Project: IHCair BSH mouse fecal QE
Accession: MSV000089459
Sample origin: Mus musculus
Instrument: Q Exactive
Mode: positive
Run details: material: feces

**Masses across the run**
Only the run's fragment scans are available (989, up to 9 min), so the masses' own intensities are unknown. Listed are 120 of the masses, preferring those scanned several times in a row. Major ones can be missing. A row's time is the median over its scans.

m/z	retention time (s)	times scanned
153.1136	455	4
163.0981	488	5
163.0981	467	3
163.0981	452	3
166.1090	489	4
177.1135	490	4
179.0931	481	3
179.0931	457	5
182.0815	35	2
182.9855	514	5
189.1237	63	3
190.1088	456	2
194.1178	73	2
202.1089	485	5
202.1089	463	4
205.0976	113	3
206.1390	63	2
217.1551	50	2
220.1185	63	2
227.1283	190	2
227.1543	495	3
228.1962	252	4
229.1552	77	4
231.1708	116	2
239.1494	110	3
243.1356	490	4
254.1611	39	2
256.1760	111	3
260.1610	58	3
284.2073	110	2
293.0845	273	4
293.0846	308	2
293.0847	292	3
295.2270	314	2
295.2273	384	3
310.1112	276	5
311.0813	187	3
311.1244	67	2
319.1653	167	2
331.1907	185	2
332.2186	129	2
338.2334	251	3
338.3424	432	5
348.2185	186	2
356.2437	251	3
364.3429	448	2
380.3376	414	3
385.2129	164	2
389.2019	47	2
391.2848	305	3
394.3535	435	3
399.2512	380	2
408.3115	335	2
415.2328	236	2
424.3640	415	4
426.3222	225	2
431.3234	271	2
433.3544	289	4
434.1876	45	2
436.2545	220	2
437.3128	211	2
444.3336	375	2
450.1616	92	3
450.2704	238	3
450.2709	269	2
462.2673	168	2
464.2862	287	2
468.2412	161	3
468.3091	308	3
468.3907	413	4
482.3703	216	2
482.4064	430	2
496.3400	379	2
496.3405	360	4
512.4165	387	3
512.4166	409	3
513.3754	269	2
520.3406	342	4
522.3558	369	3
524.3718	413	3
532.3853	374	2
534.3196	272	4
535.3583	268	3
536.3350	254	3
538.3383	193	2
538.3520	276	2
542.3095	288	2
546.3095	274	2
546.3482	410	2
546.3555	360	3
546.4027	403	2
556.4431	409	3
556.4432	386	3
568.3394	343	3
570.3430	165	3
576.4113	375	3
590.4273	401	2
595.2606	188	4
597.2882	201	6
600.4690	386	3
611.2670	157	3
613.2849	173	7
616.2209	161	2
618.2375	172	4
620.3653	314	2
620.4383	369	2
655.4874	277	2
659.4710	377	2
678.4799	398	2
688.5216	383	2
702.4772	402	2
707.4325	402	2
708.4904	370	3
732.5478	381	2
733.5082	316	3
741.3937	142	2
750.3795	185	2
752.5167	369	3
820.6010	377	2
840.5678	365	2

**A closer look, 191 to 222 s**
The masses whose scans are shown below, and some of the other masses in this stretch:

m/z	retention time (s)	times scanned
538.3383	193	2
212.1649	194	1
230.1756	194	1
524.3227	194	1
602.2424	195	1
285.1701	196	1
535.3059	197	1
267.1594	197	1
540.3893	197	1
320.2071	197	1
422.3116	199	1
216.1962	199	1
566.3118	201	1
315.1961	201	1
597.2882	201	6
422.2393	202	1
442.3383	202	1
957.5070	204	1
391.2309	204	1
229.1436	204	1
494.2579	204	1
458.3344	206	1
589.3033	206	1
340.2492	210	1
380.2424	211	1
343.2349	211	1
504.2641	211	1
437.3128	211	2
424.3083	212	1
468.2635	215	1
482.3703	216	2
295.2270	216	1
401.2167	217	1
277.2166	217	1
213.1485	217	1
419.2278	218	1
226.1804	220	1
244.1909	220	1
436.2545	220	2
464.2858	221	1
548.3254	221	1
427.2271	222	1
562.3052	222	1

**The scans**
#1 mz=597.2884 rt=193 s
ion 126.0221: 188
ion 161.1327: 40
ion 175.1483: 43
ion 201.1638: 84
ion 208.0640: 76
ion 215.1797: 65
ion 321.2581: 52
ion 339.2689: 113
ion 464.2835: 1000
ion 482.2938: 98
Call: The ion is C26H49N2O9S2+.

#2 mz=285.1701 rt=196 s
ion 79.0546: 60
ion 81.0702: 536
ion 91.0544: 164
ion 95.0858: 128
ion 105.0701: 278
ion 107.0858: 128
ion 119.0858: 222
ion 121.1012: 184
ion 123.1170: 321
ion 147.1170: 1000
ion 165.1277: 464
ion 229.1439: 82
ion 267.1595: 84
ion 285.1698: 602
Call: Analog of FA 12:2;O2; mass difference +56.0262, +C3H4O. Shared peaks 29, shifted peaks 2. So [M+H]+ of C15H24O5. The formula is firmer than the structure.
Fragment ions:
- 79.0546: C6H7+
- 81.0702: C6H9+
- 91.0544: C7H7+
- 95.0858: C7H11+
- 105.0701: C8H9+
- 107.0858: C8H11+
- 119.0858: C9H11+
- 121.1012: C9H13+
- 123.1170: C9H15+
- 147.1170: C11H15+
- 165.1277: C11H17O+
- 229.1439: C12H21O4+ (C3H4O lost)
- 285.1698: C15H25O5+ (precursor)

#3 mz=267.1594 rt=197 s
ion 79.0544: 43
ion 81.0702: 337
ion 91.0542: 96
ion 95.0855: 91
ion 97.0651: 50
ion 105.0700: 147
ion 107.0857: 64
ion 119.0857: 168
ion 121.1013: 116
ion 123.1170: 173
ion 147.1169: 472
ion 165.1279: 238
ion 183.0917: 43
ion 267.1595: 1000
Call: Elutes with scan 2, and the two masses fit one molecule, C15H24O5, as [M+H]+ there and [M+H-H2O]+ here. So this ion is probably C15H23O4+.
Fragment ions:
- 79.0544: C6H7+
- 81.0702: C6H9+
- 91.0542: C7H7+
- 95.0855: C7H11+
- 97.0651: C6H9O+
- 105.0700: C8H9+
- 107.0857: C8H11+
- 119.0857: C9H11+
- 121.1013: C9H13+
- 123.1170: C9H15+
- 147.1169: C11H15+
- 165.1279: C11H17O+
- 267.1595: C15H23O4+ (precursor)

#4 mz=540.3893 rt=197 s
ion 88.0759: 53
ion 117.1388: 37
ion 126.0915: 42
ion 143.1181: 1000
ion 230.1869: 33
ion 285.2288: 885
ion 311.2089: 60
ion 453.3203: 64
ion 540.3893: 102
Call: Low-mass fragments fit 143.1181 C7H15N2O+, 88.0759 C4H10NO+.

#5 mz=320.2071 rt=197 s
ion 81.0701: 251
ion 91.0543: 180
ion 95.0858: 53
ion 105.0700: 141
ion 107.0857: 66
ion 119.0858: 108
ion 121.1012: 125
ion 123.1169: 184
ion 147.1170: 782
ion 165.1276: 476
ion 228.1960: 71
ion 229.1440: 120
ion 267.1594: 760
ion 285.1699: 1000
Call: Likely formula C15H26O6 ([M+NH4]+, ion C15H30NO6+).
Fragment ions:
- 81.0701: C6H9+
- 91.0543: C7H7+
- 95.0858: C7H11+
- 105.0700: C8H9+
- 107.0857: C8H11+
- 119.0858: C9H11+
- 121.1012: C9H13+
- 123.1169: C9H15+
- 147.1170: C11H15+
- 165.1276: C11H17O+
- 228.1960: C13H26NO2+ (C2H4O4 lost)
- 229.1440: C12H21O4+ (C3H9NO2 lost)
- 267.1594: C15H23O4+ (2 H2O + NH3 lost)
- 285.1699: C15H25O5+ (H2O + NH3 lost)

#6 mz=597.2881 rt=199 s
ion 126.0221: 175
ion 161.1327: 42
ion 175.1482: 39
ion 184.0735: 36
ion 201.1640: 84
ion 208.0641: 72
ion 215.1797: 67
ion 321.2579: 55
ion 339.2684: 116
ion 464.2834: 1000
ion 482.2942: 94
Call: The ion is C26H49N2O9S2+.

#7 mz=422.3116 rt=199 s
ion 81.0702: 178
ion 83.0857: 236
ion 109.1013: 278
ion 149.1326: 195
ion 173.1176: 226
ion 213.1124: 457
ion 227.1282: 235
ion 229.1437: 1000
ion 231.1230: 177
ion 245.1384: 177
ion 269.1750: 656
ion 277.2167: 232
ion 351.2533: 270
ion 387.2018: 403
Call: Tentatively the lipid MG 18:1;O3 (C21H40O7, [M+NH4]+).
Fragment ions:
- 81.0702: C6H9+
- 83.0857: C6H11+
- 109.1013: C8H13+
- 149.1326: C11H17+
- 173.1176: C9H17O3+
- 213.1124: C11H17O4+
- 227.1282: C12H19O4+
- 229.1437: C12H21O4+
- 231.1230: C11H19O5+
- 277.2167: C18H29O2+
- 351.2533: C21H35O4+

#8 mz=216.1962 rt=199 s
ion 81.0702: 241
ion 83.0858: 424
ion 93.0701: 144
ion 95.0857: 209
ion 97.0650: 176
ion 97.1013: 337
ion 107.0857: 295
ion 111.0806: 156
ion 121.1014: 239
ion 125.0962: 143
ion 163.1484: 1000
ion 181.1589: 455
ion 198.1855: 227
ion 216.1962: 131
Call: The ion is C12H26NO2+.
Fragment ions:
- 81.0702: C6H9+
- 83.0858: C6H11+
- 93.0701: C7H9+
- 95.0857: C7H11+
- 97.0650: C6H9O+
- 97.1013: C7H13+
- 107.0857: C8H11+
- 111.0806: C7H11O+
- 121.1014: C9H13+
- 163.1484: C12H19+ (2 H2O + NH3 lost)
- 181.1589: C12H21O+ (H2O + NH3 lost)
- 198.1855: C12H24NO+ (H2O lost)
- 216.1962: C12H26NO2+ (precursor)

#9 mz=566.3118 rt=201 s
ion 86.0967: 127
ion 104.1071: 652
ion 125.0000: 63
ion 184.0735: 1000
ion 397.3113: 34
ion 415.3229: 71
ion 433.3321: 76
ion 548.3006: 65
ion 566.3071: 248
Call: Best ion formula, uncertain: C26H49NO10P+.
Fragment ions:
- 86.0967: C5H12N+
- 104.1071: C5H14NO+
- 125.0000: C2H6O4P+
- 184.0735: C5H15NO4P+
- 548.3006: C26H47NO9P+ (H2O lost)
- 566.3071: C26H49NO10P+ (precursor)

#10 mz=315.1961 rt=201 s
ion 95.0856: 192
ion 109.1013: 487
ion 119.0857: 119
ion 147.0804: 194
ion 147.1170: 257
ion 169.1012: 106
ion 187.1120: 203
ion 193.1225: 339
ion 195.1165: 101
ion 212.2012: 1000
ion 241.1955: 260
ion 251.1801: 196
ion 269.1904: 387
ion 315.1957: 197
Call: The ion is C20H27O3+.
Candidates, with the chance of each:
- CC(C)c1ccc2c(c1)C(=O)CC1C(C)(C(=O)O)CCCC21C as [M+H]+, p=0.20
- CC(C)(O)c1ccc2c(c1)C(O)CC1C(C)(C(=O)O)CCCC21C as [M+H-H2O]+, p=0.11
- CC(C)c1ccc2c(c1)C(OO)CC1C(C)(C(=O)O)CCCC21C as [M+H-H2O]+, p=0.09
- C=C1C(=O)C23CCC4C(C)(C(=O)O)CCCC4(C)C2C(O)CC1C3 as [M+H-H2O]+, p=0.06
- sphaeropsidin C, C=CC1(C)C=C2C(=O)CC3C(C)(C)CCCC3(C(=O)O)C2(O)CC1 as [M+H-H2O]+, p=0.05
- not listed, p=0.49
Fragment ions:
- 95.0856: C7H11+
- 109.1013: C8H13+
- 119.0857: C9H11+
- 147.0804: C10H11O+
- 147.1170: C11H15+
- 169.1012: C13H13+
- 187.1120: C13H15O+
- 193.1225: C12H17O2+
- 195.1165: C15H15+
- 241.1955: C18H25+ (C2H2O3 lost)
- 251.1801: C19H23+ (CH2O2 + H2O lost)
- 269.1904: C19H25O+ (CH2O2 lost)
- 315.1957: C20H27O3+ (precursor)

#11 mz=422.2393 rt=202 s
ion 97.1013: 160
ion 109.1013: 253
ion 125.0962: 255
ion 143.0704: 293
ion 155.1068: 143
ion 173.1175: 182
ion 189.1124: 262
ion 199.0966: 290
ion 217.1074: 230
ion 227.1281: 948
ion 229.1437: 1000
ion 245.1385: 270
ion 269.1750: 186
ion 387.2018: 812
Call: Best ion formula, uncertain: C19H36NO9+.
Fragment ions:
- 97.1013: C7H13+
- 109.1013: C8H13+
- 125.0962: C8H13O+
- 143.0704: C7H11O3+
- 155.1068: C9H15O2+
- 173.1175: C9H17O3+
- 189.1124: C9H17O4+
- 199.0966: C10H15O4+
- 217.1074: C10H17O5+
- 227.1281: C12H19O4+
- 229.1437: C12H21O4+
- 245.1385: C12H21O5+
- 269.1750: C15H25O4+
- 387.2018: C19H31O8+ (H2O + NH3 lost)

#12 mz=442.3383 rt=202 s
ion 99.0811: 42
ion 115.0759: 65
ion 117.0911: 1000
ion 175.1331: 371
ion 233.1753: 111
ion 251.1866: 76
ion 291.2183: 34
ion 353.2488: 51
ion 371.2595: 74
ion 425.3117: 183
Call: [M+NH4]+ of C21H44O8, probably PPG (7), CC(O)COC(C)COC(C)COC(C)COC(C)COC(C)COC(C)CO. Likely class: Organooxygen compounds.
Candidates for C21H44O8 [M+NH4]+, with the chance of each:
- PPG (7), CC(O)COC(C)COC(C)COC(C)COC(C)COC(C)COC(C)CO, p=0.76
- CC(O)COCC(C)OCC(C)OCC(C)OCC(C)OCC(C)OCC(C)O, p=0.04
- not listed, p=0.20
Fragment ions:
- 99.0811: C6H11O+
- 115.0759: C6H11O2+
- 117.0911: C6H13O2+
- 175.1331: C9H19O3+
- 233.1753: C12H25O4+
- 251.1866: C12H27O5+
- 425.3117: C21H45O8+ (NH3 lost)

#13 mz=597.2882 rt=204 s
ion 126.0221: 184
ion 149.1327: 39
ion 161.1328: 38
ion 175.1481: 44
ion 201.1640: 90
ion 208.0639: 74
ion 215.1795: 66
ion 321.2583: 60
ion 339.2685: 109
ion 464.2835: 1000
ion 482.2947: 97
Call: The ion is C26H49N2O9S2+.

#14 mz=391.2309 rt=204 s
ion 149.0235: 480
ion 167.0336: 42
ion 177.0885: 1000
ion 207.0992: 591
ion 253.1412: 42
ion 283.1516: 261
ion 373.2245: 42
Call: [M+H]+ of C15H30N6O6, probably Hexa(methoxymethyl)melamine, COCN(COC)c1nc(N(COC)COC)nc(N(COC)COC)n1. Likely class: Organonitrogen compounds.
Candidates for C15H30N6O6 [M+H]+, with the chance of each:
- Hexa(methoxymethyl)melamine, COCN(COC)c1nc(N(COC)COC)nc(N(COC)COC)n1, p=0.78
- not listed, p=0.22
Fragment ions:
- 149.0235: C8H5O3+
- 167.0336: C8H7O4+
- 177.0885: C7H9N6+
- 207.0992: C8H11N6O+

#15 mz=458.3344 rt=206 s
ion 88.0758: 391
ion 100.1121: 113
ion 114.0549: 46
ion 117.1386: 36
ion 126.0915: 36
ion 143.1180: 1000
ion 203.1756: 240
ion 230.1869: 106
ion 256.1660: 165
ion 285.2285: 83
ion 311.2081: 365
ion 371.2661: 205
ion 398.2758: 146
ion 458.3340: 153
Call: Tentative formulas, best first: C22H44N5O5+ 0.74. The first would be C22H43N5O5 as [M+H]+. If C22H44N5O5+: assigned product ions: 398.2758 C19H36N5O4+, 371.2661 C18H35N4O4+, 311.2081 C15H27N4O3+, 285.2285 C14H29N4O2+, 256.1660 C12H22N3O3+, 230.1869 C11H24N3O2+, 203.1756 C10H23N2O2+, 143.1180 C7H15N2O+, 114.0549 C5H8NO2+, 100.1121 C6H14N+, 88.0758 C4H10NO+.

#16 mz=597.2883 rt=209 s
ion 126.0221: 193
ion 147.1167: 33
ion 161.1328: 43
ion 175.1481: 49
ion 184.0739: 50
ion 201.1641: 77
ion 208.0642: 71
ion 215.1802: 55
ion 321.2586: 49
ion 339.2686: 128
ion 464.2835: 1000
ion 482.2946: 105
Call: The ion is C26H49N2O9S2+.

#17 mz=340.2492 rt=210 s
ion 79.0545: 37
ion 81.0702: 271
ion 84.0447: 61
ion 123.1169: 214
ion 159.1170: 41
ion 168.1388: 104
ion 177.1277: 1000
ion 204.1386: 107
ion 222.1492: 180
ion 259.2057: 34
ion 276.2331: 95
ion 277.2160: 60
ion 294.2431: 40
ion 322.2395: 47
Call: Likely formula C19H33NO4 ([M+H]+, ion C19H34NO4+).
Candidates for C19H33NO4 [M+H]+, with the chance of each:
- CCCCCC(O)C=CC1CCC(=O)N1CCCCCCC(=O)O, p=0.10
- not listed, p=0.90
Fragment ions:
- 81.0702: C6H9+
- 84.0447: C4H6NO+
- 123.1169: C9H15+
- 159.1170: C12H15+
- 168.1388: C10H18NO+
- 177.1277: C12H17O+
- 222.1492: C13H20NO2+
- 276.2331: C18H30NO+ (CH2O2 + H2O lost)
- 277.2160: C18H29O2+ (CH5NO2 lost)
- 294.2431: C18H32NO2+ (CH2O2 lost)
- 322.2395: C19H32NO3+ (H2O lost)

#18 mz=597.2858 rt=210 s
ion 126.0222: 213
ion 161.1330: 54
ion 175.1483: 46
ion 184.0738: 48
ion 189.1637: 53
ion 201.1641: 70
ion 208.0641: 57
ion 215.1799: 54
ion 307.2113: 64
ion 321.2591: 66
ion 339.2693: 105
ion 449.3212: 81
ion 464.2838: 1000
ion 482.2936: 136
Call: The ion is C26H49N2O9S2+. This scan alone may not settle the call.

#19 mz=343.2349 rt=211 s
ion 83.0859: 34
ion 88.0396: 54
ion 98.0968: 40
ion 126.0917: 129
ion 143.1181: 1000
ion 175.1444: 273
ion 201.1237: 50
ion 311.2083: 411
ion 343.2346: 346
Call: Likely formula C16H30N4O4 ([M+H]+, ion C16H31N4O4+).
Candidates for C16H30N4O4 [M+H]+, with the chance of each:
- COC(=O)NCCCCCCNC(=O)NCCCCCCN=C=O (in silico), p=0.18
- not listed, p=0.82
Fragment ions:
- 88.0396: C3H6NO2+
- 126.0917: C7H12NO+
- 143.1181: C7H15N2O+
- 175.1444: C8H19N2O2+
- 201.1237: C9H17N2O3+
- 311.2083: C15H27N4O3+ (CH4O lost)
- 343.2346: C16H31N4O4+ (precursor)

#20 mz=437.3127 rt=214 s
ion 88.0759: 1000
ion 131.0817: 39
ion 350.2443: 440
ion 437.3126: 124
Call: Likely formula C23H40N4O4 ([M+H]+, ion C23H41N4O4+). Likely class: Oxazinanes.
Candidates for C23H40N4O4 [M+H]+, with the chance of each:
- O=C(NC1CCC(CC2CCC(NC(=O)N3CCOCC3)CC2)CC1)N1CCOCC1 (in silico), p=0.22
- not listed, p=0.78
Fragment ions:
- 88.0759: C4H10NO+
- 350.2443: C19H32N3O3+ (C4H9NO lost)
- 437.3126: C23H41N4O4+ (precursor)

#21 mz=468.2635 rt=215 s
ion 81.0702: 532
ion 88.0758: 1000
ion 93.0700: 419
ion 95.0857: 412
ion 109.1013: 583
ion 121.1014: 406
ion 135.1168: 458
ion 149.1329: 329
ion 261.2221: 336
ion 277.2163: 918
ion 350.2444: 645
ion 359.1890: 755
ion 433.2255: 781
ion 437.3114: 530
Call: Losses from the precursor: H2O + NH3 to 433.2255. Low-mass fragments fit 149.1329 C11H17+, 135.1168 C10H15+, 121.1014 C9H13+, 109.1013 C8H13+, 95.0857 C7H11+, 93.0700 C7H9+, 88.0758 C4H10NO+, 81.0702 C6H9+.

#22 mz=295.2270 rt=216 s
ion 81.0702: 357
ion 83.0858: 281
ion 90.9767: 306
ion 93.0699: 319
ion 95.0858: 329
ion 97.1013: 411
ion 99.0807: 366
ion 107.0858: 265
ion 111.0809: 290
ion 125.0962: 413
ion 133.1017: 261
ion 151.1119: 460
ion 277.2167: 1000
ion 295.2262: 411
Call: The ion is C18H31O3+.
Fragment ions:
- 81.0702: C6H9+
- 83.0858: C6H11+
- 93.0699: C7H9+
- 95.0858: C7H11+
- 97.1013: C7H13+
- 99.0807: C6H11O+
- 107.0858: C8H11+
- 111.0809: C7H11O+
- 125.0962: C8H13O+
- 133.1017: C10H13+
- 151.1119: C10H15O+
- 277.2167: C18H29O2+ (H2O lost)
- 295.2262: C18H31O3+ (precursor)

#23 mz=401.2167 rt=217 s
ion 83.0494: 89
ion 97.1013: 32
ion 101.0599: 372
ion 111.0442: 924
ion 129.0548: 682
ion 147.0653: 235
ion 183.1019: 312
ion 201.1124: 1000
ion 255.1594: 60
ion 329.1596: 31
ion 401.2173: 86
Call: The ion is C20H33O8+. Likely class: Carboxylic acids and derivatives.
Fragment ions:
- 83.0494: C5H7O+
- 101.0599: C5H9O2+
- 111.0442: C6H7O2+
- 129.0548: C6H9O3+
- 147.0653: C6H11O4+
- 183.1019: C10H15O3+
- 201.1124: C10H17O4+
- 255.1594: C14H23O4+
- 401.2173: C20H33O8+ (precursor)

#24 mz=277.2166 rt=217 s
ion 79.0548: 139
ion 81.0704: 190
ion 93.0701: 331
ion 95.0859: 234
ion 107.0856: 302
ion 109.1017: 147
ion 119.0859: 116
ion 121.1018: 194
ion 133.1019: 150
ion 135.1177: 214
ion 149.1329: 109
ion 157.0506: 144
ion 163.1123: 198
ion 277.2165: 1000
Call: The ion is C18H29O2+.
Fragment ions:
- 79.0548: C6H7+
- 81.0704: C6H9+
- 93.0701: C7H9+
- 95.0859: C7H11+
- 107.0856: C8H11+
- 109.1017: C8H13+
- 119.0859: C9H11+
- 121.1018: C9H13+
- 133.1019: C10H13+
- 135.1177: C10H15+
- 149.1329: C11H17+
- 163.1123: C11H15O+
- 277.2165: C18H29O2+ (precursor)

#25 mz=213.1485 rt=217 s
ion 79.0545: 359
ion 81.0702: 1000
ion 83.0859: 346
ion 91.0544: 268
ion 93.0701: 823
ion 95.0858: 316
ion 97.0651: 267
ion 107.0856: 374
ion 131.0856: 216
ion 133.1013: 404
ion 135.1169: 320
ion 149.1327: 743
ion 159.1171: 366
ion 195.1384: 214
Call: The ion is C12H21O3+.
Fragment ions:
- 79.0545: C6H7+
- 81.0702: C6H9+
- 83.0859: C6H11+
- 91.0544: C7H7+
- 93.0701: C7H9+
- 95.0858: C7H11+
- 97.0651: C6H9O+
- 107.0856: C8H11+
- 131.0856: C10H11+
- 133.1013: C10H13+
- 135.1169: C10H15+ (C2H6O3 lost)
- 149.1327: C11H17+ (CH2O2 + H2O lost)
- 159.1171: C12H15+ (3 H2O lost)
- 195.1384: C12H19O2+ (H2O lost)

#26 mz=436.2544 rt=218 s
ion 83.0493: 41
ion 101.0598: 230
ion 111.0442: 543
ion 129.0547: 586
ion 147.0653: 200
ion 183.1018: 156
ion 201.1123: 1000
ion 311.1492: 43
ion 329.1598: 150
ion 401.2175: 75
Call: [M+NH4]+ of C20H34O9, probably (AA-BD)2 linear, O=C(O)CCCCC(=O)OCCCCOC(=O)CCCCC(=O)OCCCCO. Likely class: Hydroxy acids and derivatives.
Candidates for C20H34O9 [M+NH4]+, with the chance of each:
- (AA-BD)2 linear, O=C(O)CCCCC(=O)OCCCCOC(=O)CCCCC(=O)OCCCCO, p=0.82
- not listed, p=0.18
Fragment ions:
- 83.0493: C5H7O+
- 101.0598: C5H9O2+ (piece *CCCCC(=O)O)
- 111.0442: C6H7O2+
- 129.0547: C6H9O3+
- 147.0653: C6H11O4+ (piece *OC(=O)CCCCC(=O)O)
- 183.1018: C10H15O3+
- 201.1123: C10H17O4+
- 401.2175: C20H33O8+ (H2O + NH3 lost)

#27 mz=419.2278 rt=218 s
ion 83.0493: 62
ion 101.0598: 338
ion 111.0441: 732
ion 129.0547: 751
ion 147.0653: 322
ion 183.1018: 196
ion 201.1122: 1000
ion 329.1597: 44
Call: Appears at about the same time as scan 26, and together they fit one molecule, C20H34O9, as [M+NH4]+ there and [M+H]+ here. [M+H]+ of C20H34O9; best candidate, uncertain: (AA-BD)2 linear, O=C(O)CCCCC(=O)OCCCCOC(=O)CCCCC(=O)OCCCCO. Likely class: Hydroxy acids and derivatives.
Candidates for C20H34O9 [M+H]+, with the chance of each:
- (AA-BD)2 linear, O=C(O)CCCCC(=O)OCCCCOC(=O)CCCCC(=O)OCCCCO, p=0.61
- not listed, p=0.39
Fragment ions:
- 83.0493: C5H7O+
- 101.0598: C5H9O2+
- 111.0441: C6H7O2+
- 129.0547: C6H9O3+
- 147.0653: C6H11O4+
- 183.1018: C10H15O3+
- 201.1122: C10H17O4+
- 329.1597: C16H25O7+ (C4H10O2 lost)

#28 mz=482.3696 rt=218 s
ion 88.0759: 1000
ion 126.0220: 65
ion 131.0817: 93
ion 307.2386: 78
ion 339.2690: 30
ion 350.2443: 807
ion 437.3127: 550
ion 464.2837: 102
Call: Losses from the precursor: C2H7N to 437.3127. Low-mass fragments fit 131.0817 C5H11N2O2+, 88.0759 C4H10NO+. Tentative formulas, best first: C24H52NO8+ 0.48.

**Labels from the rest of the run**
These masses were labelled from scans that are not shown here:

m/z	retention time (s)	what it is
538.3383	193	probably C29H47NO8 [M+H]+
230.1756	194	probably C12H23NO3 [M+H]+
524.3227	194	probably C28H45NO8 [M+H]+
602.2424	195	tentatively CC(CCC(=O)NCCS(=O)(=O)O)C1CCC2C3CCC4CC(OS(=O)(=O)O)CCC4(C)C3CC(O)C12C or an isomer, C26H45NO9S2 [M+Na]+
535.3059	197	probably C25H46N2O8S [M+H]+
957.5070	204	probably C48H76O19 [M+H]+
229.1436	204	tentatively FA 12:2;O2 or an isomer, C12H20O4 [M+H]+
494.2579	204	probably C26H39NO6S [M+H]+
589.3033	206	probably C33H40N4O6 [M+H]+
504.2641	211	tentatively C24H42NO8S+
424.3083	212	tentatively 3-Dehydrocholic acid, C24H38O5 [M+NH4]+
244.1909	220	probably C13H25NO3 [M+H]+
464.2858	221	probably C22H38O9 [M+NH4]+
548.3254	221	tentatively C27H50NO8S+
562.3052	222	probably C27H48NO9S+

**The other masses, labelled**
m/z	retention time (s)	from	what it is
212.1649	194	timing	probably [M+H-H2O]+ of the molecule that gives 230.1756 (C12H23NO3)
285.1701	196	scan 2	probably C15H24O5 [M+H]+
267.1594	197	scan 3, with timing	probably [M+H-H2O]+ of the molecule that gives 285.1701 (C15H24O5)
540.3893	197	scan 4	unlabelled
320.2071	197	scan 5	probably C15H26O6 [M+NH4]+
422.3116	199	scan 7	tentatively MG 18:1;O3, C21H40O7 [M+NH4]+
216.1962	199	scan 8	C12H26NO2+
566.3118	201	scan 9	tentatively C26H49NO10P+
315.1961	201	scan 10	C20H27O3+
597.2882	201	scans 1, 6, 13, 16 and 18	probably C26H49N2O9S2+
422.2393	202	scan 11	tentatively C19H36NO9+
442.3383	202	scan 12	likely PPG (7), C21H44O8 [M+NH4]+, usually a lab contaminant
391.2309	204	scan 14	likely Hexa(methoxymethyl)melamine, C15H30N6O6 [M+H]+, usually a lab contaminant
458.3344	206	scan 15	unlabelled
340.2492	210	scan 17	probably C19H33NO4 [M+H]+
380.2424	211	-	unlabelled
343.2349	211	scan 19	probably C16H30N4O4 [M+H]+
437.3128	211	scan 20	probably C23H40N4O4 [M+H]+
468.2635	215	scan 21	unlabelled
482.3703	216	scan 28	unlabelled
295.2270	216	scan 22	C18H31O3+
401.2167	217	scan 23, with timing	probably [M+H-H2O]+ of the molecule that gives 436.2545 (likely (AA-BD)2 linear), usually a lab contaminant
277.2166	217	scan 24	C18H29O2+
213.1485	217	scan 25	C12H21O3+
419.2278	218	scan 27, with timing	probably [M+H]+ of the molecule that gives 436.2545 (likely (AA-BD)2 linear), usually a lab contaminant
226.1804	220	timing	probably [M+H-H2O]+ of the molecule that gives 244.1909 (C13H25NO3)
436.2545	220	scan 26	likely (AA-BD)2 linear, C20H34O9 [M+NH4]+, usually a lab contaminant
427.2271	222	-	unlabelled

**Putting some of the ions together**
- At 194 s, 2 masses probably come from one molecule, C12H23NO3: 230.1756 [M+H]+ and 212.1649 [M+H-H2O]+.
- At 196 s, 2 masses probably come from one molecule, C15H24O5: 285.1701 [M+H]+ and 267.1594 [M+H-H2O]+.
- At 220 s, 2 masses probably come from one molecule, C13H25NO3: 244.1909 [M+H]+ and 226.1804 [M+H-H2O]+.
- At 220 s, 3 masses probably come from one molecule, likely (AA-BD)2 linear (C20H34O9), usually a lab contaminant: 436.2545 [M+NH4]+, 419.2278 [M+H]+ and 401.2167 [M+H-H2O]+.